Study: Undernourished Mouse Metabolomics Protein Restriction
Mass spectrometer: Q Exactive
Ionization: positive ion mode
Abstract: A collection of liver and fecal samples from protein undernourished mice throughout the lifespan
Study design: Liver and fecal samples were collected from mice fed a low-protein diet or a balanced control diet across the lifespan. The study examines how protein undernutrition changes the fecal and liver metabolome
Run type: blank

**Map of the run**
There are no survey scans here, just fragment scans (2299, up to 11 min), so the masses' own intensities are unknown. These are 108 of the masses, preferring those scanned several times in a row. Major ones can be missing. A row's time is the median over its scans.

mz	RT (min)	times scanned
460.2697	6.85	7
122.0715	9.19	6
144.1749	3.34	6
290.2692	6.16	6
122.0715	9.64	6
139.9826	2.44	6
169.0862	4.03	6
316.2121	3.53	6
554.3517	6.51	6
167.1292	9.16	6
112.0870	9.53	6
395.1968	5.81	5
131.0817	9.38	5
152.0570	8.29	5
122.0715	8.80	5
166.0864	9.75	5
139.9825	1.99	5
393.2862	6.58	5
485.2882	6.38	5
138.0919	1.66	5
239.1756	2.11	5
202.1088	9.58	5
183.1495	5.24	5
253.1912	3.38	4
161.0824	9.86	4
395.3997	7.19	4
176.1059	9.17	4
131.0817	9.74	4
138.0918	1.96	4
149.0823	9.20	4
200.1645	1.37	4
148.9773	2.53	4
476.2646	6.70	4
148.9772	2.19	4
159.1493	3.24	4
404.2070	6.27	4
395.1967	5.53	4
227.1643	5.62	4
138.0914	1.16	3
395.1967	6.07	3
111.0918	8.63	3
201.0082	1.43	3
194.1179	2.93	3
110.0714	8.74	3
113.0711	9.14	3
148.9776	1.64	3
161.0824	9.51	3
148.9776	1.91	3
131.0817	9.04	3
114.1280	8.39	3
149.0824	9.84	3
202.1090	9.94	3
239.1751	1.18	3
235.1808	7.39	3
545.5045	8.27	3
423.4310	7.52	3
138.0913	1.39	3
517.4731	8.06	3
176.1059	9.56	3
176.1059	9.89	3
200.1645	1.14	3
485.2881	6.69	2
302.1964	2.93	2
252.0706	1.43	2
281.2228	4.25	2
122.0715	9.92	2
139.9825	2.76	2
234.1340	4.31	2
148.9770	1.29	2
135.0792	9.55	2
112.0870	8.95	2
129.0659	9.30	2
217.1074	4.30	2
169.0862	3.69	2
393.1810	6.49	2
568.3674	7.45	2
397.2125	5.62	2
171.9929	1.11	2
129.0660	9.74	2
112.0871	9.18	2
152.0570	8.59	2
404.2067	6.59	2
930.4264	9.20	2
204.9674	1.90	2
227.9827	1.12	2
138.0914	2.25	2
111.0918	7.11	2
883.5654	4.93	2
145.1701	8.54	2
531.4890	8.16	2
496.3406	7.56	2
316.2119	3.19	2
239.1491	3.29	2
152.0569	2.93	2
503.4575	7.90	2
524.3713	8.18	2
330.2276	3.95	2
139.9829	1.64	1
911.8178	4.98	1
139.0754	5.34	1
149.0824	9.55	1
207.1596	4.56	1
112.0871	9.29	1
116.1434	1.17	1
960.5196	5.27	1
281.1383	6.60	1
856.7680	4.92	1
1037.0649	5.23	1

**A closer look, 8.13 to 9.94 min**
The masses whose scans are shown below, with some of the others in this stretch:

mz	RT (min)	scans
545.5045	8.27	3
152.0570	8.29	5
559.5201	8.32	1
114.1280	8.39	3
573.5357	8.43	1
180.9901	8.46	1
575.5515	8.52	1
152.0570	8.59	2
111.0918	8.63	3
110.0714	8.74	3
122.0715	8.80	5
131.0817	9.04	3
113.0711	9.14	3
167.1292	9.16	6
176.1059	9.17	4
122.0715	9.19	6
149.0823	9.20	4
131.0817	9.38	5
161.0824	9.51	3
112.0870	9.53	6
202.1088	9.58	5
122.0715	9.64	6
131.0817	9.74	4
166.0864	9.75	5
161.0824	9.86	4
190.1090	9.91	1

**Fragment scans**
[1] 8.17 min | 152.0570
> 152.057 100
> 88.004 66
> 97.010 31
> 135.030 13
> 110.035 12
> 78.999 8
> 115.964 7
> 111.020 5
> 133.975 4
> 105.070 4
Composition C5H6N5O+; not identified further.

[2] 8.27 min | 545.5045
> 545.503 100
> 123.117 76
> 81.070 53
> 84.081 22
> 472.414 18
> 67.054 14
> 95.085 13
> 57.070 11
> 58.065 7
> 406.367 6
Likely formula C35H64N2O2 ([M+H]+, ion C35H65N2O2+). Estimated probability 0.71.
Peak assignments: m/z 545.503 precursor; m/z 472.414 C31H54NO2+ (C4H11N lost); m/z 406.367 C26H48NO2+; m/z 123.117 C9H15+; m/z 95.085 C7H11+; m/z 84.081 C5H10N+; m/z 81.070 C6H9+; m/z 67.054 C5H7+; m/z 58.065 C3H8N+; m/z 57.070 C4H9+
Candidates for C35H64N2O2 [M+H]+, with the chance of each: CCCCCCCCCCCCCCCCCCCCC=CC1CC(=O)N(C2CC(C)(C)NC(C)(C)C2)C1=O (in silico): 0.20; other: 0.80

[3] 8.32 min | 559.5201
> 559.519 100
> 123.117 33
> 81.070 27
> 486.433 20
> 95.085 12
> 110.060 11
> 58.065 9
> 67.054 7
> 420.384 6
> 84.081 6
Tentatively the lipid FA 18:2 amide (C18H33NO, [2M+H]+). Another ion of the same compound would help confirm this. Estimated probability 0.52.
Peak assignments: m/z 559.519 precursor; m/z 420.384 C27H50NO2+; m/z 123.117 C9H15+; m/z 110.060 C6H8NO+; m/z 95.085 C7H11+; m/z 84.081 C5H10N+; m/z 81.070 C6H9+; m/z 67.054 C5H7+; m/z 58.065 C3H8N+

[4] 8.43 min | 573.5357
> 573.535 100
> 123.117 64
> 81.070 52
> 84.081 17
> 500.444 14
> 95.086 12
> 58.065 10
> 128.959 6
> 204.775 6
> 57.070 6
Level 4: C37H68N2O2 | [M+H]+.
Peak assignments: m/z 573.535 precursor; m/z 500.444 C33H58NO2+ (C4H11N lost); m/z 123.117 C9H15+; m/z 95.086 C7H11+; m/z 84.081 C5H10N+; m/z 81.070 C6H9+; m/z 58.065 C3H8N+; m/z 57.070 C4H9+

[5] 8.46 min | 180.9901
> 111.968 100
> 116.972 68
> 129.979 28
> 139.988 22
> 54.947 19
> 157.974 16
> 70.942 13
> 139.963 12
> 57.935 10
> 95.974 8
Likely inorganic or metal-containing ion. Estimated probability 0.80.

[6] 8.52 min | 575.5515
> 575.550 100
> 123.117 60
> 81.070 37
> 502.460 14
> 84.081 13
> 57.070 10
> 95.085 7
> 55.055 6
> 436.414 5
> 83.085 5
Best ion formula, uncertain: C37H71N2O2+. Estimated probability 0.64.
Peak assignments: m/z 575.550 precursor; m/z 502.460 C33H60NO2+ (C4H11N lost); m/z 436.414 C28H54NO2+; m/z 123.117 C9H15+; m/z 95.085 C7H11+; m/z 84.081 C5H10N+; m/z 83.085 C6H11+; m/z 81.070 C6H9+; m/z 57.070 C4H9+; m/z 55.055 C4H7+
Candidates for C37H70N2O2 [M+H]+, with the chance of each: CCCCCCCCCCCCCCCCCCCCCCCCC1CC(=O)N(C2CC(C)(C)NC(C)(C)C2)C1=O (in silico): 0.12; other: 0.88

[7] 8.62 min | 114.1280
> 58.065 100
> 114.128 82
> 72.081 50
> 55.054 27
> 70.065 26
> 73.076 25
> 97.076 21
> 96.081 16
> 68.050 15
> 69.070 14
Likely formula C7H15N ([M+H]+, ion C7H16N+). Estimated probability 0.97.
Peak assignments: m/z 114.128 precursor; m/z 72.081 C4H10N+ (C3H6 lost); m/z 70.065 C4H8N+ (C3H8 lost); m/z 69.070 C5H9+ (C2H7N lost); m/z 58.065 C3H8N+ (C4H8 lost); m/z 55.054 C4H7+ (C3H9N lost)

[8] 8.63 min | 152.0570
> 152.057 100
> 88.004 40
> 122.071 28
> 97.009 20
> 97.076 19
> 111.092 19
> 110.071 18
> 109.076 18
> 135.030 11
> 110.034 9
Composition C5H6N5O+; not identified further.

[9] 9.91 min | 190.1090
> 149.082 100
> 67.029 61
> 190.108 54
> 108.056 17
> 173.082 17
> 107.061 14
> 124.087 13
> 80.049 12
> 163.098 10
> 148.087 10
Composition C9H12N5+; not identified further. Estimated probability 0.99.
Peak assignments: m/z 190.108 precursor; m/z 173.082 C9H9N4+ (NH3 lost); m/z 163.098 C8H11N4+ (HCN lost); m/z 149.082 C7H9N4+ (C2H3N lost); m/z 148.087 C8H10N3+ (CH2N2 lost); m/z 124.087 C6H10N3+ (C3H2N2 lost); m/z 108.056 C5H6N3+ (C4H6N2 lost); m/z 107.061 C6H7N2+ (C3H5N3 lost); m/z 80.049 C5H6N+; m/z 67.029 C3H3N2+

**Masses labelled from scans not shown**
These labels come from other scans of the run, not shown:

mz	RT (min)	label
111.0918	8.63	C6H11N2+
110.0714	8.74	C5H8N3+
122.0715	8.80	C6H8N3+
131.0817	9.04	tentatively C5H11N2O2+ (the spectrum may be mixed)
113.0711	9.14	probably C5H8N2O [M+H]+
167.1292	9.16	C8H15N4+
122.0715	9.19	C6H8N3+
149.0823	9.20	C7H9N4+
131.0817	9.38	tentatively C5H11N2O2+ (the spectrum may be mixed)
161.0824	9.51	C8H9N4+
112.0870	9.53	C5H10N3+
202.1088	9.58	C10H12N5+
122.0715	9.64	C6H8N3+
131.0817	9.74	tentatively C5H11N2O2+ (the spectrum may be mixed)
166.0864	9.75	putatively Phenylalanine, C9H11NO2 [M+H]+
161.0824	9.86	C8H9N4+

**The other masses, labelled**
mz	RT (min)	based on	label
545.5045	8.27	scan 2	probably C35H64N2O2 [M+H]+
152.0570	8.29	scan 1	probably C5H6N5O+
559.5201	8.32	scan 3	tentatively FA 18:2 amide, C18H33NO [2M+H]+
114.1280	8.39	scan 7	probably C7H15N [M+H]+
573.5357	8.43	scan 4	probably C37H68N2O2 [M+H]+
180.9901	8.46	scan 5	probably an inorganic or metal-containing ion
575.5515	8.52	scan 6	tentatively C37H71N2O2+
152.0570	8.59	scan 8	probably C5H6N5O+
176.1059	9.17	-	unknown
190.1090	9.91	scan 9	C9H12N5+